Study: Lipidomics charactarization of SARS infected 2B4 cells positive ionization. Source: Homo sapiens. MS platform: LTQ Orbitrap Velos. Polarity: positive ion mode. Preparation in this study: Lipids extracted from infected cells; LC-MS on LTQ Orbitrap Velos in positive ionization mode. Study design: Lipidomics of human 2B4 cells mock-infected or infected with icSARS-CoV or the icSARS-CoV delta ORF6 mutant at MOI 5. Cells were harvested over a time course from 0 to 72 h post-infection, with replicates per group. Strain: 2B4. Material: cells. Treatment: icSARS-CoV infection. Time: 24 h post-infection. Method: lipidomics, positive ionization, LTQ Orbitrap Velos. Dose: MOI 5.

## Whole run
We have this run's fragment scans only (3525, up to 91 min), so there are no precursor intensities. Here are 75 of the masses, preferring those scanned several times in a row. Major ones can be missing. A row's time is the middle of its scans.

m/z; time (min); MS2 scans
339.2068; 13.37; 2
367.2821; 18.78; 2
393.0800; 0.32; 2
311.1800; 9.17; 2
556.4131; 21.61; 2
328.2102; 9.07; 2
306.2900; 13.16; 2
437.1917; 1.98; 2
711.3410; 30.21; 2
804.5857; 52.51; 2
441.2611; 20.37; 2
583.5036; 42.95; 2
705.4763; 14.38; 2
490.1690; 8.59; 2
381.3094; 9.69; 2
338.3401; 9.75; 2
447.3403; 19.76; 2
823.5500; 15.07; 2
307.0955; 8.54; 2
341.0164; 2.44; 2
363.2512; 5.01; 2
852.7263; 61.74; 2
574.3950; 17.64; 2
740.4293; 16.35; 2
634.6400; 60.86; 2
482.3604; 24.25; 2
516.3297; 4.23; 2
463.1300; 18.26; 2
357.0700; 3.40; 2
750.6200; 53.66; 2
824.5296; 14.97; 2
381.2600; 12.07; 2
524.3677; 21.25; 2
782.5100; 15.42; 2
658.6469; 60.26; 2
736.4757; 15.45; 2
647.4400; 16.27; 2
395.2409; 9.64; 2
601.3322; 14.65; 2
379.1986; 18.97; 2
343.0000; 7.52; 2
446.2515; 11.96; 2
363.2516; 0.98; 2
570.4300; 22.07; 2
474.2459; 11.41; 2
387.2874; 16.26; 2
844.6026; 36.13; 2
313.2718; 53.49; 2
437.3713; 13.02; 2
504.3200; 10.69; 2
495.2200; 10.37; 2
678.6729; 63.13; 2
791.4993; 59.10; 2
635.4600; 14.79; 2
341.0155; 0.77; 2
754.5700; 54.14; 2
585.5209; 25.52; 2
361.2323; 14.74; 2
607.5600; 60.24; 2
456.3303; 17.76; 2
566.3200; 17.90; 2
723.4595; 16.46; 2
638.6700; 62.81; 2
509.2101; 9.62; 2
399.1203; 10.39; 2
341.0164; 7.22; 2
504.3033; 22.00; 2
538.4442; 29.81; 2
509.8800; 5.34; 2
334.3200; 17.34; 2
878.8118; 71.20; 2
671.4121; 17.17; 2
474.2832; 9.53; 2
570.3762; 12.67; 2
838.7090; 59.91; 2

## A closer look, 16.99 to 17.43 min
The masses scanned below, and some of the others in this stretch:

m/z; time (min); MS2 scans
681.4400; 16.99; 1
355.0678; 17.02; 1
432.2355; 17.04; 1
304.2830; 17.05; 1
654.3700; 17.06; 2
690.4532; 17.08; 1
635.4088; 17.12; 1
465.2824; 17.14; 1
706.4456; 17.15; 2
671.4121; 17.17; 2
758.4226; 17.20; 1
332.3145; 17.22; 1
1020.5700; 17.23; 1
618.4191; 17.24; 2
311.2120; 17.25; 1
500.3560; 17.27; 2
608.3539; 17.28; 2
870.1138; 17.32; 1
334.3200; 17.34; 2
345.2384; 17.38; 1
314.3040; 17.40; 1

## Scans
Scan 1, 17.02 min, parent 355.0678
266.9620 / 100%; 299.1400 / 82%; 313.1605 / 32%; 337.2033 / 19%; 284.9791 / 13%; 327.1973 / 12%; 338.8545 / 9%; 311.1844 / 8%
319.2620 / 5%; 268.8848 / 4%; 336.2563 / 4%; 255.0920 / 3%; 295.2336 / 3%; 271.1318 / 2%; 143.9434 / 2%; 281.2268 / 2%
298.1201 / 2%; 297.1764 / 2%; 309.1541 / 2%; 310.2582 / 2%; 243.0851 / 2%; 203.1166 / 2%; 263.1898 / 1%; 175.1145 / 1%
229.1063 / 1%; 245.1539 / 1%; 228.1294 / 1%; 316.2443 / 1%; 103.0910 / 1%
Likely siloxane background ion. A better scan would help confirm this. (p = 0.93)

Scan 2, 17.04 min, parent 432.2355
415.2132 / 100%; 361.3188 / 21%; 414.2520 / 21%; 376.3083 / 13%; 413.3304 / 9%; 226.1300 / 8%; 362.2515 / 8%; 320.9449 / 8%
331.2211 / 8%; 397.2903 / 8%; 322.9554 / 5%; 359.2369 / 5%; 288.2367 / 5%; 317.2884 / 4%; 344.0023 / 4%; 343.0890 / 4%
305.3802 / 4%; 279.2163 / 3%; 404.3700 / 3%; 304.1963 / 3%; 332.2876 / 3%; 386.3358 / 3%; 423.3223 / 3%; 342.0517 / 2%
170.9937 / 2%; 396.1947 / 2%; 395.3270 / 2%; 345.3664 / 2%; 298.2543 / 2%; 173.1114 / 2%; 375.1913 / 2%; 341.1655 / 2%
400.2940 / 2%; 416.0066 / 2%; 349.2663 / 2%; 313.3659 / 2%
Ion formula probably C24H34NO6+.

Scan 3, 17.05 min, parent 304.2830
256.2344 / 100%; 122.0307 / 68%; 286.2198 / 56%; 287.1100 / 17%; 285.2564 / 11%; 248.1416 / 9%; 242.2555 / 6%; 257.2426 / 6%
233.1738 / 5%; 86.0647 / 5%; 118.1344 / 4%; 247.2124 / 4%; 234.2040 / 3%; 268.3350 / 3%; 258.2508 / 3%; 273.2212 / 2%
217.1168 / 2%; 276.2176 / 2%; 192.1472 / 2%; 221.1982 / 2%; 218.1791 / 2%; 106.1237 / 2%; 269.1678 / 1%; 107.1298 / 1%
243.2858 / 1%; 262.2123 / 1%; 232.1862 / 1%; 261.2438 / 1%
Composition C17H38NO3+; not identified further. A better scan would help confirm this. Much of the strong signal is not assigned to this ion.

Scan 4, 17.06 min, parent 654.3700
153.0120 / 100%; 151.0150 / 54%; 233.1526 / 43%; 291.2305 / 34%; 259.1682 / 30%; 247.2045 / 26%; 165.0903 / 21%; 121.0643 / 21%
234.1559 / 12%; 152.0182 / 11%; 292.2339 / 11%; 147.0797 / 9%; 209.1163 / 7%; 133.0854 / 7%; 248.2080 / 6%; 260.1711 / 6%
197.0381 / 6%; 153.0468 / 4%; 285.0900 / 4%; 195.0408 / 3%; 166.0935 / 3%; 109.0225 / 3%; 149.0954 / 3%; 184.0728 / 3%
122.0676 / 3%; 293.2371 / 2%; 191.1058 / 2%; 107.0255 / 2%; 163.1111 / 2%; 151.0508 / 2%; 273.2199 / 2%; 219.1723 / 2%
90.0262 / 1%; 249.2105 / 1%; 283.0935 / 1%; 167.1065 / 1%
Small ions: 133.0854 C6H13O3+, 121.0643 C8H9O+.

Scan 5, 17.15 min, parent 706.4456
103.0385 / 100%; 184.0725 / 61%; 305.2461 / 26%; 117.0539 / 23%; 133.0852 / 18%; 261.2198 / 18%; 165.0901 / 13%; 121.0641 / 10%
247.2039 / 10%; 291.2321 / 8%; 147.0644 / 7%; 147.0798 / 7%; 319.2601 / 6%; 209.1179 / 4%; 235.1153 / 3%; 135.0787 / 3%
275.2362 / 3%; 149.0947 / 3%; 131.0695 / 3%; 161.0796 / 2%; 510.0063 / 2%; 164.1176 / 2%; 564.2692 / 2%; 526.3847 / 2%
Small ions: 133.0852 C6H13O3+, 121.0641 C8H9O+, 117.0539 C5H9O3+, 103.0385 C4H7O3+.

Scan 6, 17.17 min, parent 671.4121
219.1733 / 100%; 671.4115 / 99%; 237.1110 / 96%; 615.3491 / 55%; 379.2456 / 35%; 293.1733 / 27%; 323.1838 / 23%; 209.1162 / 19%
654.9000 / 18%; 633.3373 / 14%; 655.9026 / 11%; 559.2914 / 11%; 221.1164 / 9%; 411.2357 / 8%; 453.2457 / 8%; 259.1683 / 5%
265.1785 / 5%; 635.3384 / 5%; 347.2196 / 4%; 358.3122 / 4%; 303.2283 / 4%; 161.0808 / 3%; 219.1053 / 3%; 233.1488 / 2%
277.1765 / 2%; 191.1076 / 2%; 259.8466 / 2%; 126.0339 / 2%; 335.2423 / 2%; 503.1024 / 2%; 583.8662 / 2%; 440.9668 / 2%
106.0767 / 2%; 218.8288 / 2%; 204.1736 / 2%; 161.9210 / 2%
Ion formula probably C39H59O9+. (p = 0.61).
Peak assignments:
- 209.1162 = C12H17O3+
- 219.1733 = C15H23O+
- 221.1164 = C13H17O3+
- 237.1110 = C13H17O4+
- 259.1683 = C17H23O2+
- 265.1785 = C16H25O3+
- 293.1733 = C17H25O4+
- 323.1838 = C18H27O5+
- 347.2196 = C21H31O4+
- 379.2456 = C22H35O5+
- 411.2357 = C22H35O7+
- 453.2457 = C24H37O8+
- 615.3491 = C35H51O9+ (loss of C4H8)
- 671.4115 = precursor
Possible structures for C39H58O9 [M+H]+ (probability):
- CC(C)(C)c1cc(CCC(=O)OCC(CO)(CO)COC(=O)C(=O)Cc2cc(C(C)(C)C)c(O)c(C(C)(C)C)c2)cc(C(C)(C)C)c1O (in silico): 0.13
- other: 0.87

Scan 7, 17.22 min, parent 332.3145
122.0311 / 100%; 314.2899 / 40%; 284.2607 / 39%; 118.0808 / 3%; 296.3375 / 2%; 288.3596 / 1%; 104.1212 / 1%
Composition C19H42NO3+; not identified further. A better scan would help confirm this. Much of the strong signal is not assigned to this ion.

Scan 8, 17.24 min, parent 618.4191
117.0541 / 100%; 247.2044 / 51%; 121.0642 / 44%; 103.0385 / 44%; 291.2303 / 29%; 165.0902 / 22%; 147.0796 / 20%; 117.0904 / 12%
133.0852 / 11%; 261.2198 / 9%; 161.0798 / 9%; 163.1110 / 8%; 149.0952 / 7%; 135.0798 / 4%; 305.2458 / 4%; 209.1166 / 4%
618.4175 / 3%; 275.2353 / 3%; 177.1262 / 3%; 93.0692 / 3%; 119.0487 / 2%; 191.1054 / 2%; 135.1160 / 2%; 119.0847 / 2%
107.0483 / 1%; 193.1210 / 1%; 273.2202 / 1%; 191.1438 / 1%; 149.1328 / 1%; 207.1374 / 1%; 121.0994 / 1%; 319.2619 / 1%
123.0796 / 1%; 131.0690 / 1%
[M+NH4]+ of C32H56O10; a weak lead is CCCCCCCCCc1ccc(OCCOCCOCCOCCOCCOCCOCCOCC(=O)OC)cc1 or something close to it. (p = 0.52).
Peak assignments:
- 103.0385 = C4H7O3+
- 117.0541 = C5H9O3+
- 117.0904 = C6H13O2+
- 121.0642 = C8H9O+
- 133.0852 = C6H13O3+
- 135.0798 = C9H11O+
- 147.0796 = C10H11O+
- 149.0952 = C10H13O+
- 161.0798 = C7H13O4+
- 163.1110 = C11H15O+
- 165.0902 = C10H13O2+
- 247.2044 = C17H27O+
- 261.2198 = C18H29O+
- 291.2303 = C19H31O2+
- 305.2458 = C20H33O2+
- 618.4175 = precursor
Possible structures for C32H56O10 [M+NH4]+ (probability):
- CCCCCCCCCc1ccc(OCCOCCOCCOCCOCCOCCOCCOCC(=O)OC)cc1: 0.35
- CCCCCCCCCc1ccc(OCCOCCOCCOCCOCCOCCOCCOCCC(=O)O)cc1: 0.23
- other: 0.42

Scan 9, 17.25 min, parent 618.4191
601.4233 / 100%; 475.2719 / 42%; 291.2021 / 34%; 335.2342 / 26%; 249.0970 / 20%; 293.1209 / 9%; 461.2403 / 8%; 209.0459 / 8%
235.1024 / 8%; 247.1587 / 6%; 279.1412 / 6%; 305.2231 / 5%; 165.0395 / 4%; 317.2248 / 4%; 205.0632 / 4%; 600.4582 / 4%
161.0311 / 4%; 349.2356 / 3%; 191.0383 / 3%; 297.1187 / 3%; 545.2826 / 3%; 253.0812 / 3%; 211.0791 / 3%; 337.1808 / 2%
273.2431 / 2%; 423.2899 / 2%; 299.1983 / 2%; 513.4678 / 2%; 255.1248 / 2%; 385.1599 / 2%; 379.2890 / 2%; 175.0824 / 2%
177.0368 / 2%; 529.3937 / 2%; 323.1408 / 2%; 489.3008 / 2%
Ion formula probably C32H60NO10+. A better scan would help confirm this.

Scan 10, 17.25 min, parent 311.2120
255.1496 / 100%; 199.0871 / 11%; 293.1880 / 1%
C18H32O2P+; most likely C18H31O2P as [M+H]+. No structure assigned. (p = 0.79).
Peak assignments:
- 199.0871 = C10H16O2P+
- 255.1496 = C14H24O2P+ (loss of C4H8)
Possible structures for C18H31O2P [M+H]+ (probability):
- CC(C)(C)c1cc(C(C)(C)C)c(OPO)c(C(C)(C)C)c1 (in silico): 0.15
- other: 0.85

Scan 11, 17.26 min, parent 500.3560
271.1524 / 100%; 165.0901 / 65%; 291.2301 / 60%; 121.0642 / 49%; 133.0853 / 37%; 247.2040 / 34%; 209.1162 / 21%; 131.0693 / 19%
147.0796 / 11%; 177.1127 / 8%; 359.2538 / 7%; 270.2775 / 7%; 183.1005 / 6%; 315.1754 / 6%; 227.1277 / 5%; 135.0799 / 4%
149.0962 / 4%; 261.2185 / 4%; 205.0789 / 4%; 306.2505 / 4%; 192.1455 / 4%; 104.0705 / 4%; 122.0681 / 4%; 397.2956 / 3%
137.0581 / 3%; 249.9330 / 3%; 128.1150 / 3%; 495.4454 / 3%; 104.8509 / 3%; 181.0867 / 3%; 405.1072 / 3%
[M+NH4]+ of C27H46O7; a weak lead is CCCCCCCCCc1ccc(OCCOCCOCCOCCOCCC(=O)OC)cc1 or something close to it. (p = 0.52).
Peak assignments:
- 121.0642 = C8H9O+
- 131.0693 = C6H11O3+
- 135.0799 = C9H11O+
- 147.0796 = C10H11O+
- 165.0901 = C10H13O2+
- 183.1005 = C10H15O3+
- 209.1162 = C12H17O3+
- 227.1277 = C12H19O4+
- 247.2040 = C17H27O+
- 270.2775 = C17H36NO+
- 271.1524 = C14H23O5+
- 291.2301 = C19H31O2+
Possible structures for C27H46O7 [M+NH4]+ (probability):
- CCCCCCCCCc1ccc(OCCOCCOCCOCCOCCC(=O)OC)cc1: 0.41
- CCCCCCCCCc1ccc(OCCOCCOCCOCCOCCCC(=O)O)cc1: 0.04
- other: 0.55

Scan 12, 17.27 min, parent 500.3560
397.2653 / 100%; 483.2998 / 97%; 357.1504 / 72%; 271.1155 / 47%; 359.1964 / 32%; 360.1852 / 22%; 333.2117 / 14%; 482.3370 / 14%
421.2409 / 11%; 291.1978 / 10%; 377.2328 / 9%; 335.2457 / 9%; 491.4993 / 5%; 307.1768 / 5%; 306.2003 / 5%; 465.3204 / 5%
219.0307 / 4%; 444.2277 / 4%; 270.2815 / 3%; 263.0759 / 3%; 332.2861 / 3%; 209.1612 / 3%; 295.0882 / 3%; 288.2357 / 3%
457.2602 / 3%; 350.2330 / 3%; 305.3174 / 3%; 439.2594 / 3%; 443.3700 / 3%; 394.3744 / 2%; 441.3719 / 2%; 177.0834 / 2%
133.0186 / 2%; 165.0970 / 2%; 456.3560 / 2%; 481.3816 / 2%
Composition C27H50NO7+; not identified further. A better scan would help confirm this. Much of the strong signal is not assigned to this ion.

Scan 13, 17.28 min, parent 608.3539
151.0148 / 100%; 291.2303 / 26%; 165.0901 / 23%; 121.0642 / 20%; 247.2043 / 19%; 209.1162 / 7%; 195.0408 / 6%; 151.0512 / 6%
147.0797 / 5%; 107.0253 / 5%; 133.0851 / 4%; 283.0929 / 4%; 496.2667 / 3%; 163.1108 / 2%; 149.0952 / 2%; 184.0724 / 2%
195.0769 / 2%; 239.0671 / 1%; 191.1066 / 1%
Candidate ion formulas, none certain: C29H55NO10P+, score 0.47. Small ions: 121.0642 C8H9O+.

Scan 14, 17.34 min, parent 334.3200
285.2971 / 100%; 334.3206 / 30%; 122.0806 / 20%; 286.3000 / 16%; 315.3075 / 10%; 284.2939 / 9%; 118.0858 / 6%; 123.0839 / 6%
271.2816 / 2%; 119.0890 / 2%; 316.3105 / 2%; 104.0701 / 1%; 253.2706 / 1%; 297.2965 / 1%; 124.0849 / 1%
Small ions: 122.0806 C4H12NO3+, 118.0858 C5H12NO2+.

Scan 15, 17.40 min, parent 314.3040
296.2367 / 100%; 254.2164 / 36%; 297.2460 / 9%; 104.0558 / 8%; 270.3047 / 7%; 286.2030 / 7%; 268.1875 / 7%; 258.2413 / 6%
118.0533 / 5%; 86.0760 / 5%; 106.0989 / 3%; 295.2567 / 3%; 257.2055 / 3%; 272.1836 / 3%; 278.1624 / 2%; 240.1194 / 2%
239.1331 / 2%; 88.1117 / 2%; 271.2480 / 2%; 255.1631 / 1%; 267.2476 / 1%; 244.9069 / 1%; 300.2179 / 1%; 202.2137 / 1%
Ion formula probably C19H40NO2+. Much of the strong signal is not assigned to this ion.

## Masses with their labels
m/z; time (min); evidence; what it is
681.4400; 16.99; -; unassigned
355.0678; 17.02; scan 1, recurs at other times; probably a siloxane background ion (perhaps background, or a peak's tail)
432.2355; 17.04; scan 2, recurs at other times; tentatively C24H34NO6+ (perhaps background, or a peak's tail)
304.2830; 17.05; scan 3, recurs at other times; probably C17H38NO3+ (the spectrum may be mixed) (perhaps background, or a peak's tail)
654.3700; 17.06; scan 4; unassigned
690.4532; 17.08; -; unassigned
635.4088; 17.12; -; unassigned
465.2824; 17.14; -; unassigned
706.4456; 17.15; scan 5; unassigned
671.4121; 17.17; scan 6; tentatively C39H59O9+
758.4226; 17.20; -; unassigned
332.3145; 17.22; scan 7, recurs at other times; probably C19H42NO3+ (the spectrum may be mixed) (perhaps background, or a peak's tail)
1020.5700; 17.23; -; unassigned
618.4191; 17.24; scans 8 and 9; tentatively CCCCCCCCCc1ccc(OCCOCCOCCOCCOCCOCCOCCOCC(=O)OC)cc1 or an isomer, C32H56O10 [M+NH4]+, usually a lab contaminant
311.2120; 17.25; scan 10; probably C18H31O2P [M+H]+
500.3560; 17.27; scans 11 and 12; tentatively CCCCCCCCCc1ccc(OCCOCCOCCOCCOCCC(=O)OC)cc1 or an isomer, C27H46O7 [M+NH4]+, usually a lab contaminant
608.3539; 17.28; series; probably an ethoxylated polymer, one of a series 44.026 Da apart in neutral mass
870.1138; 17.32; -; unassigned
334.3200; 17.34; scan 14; unassigned
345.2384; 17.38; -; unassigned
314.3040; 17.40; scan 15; tentatively C19H40NO2+ (the spectrum may be mixed)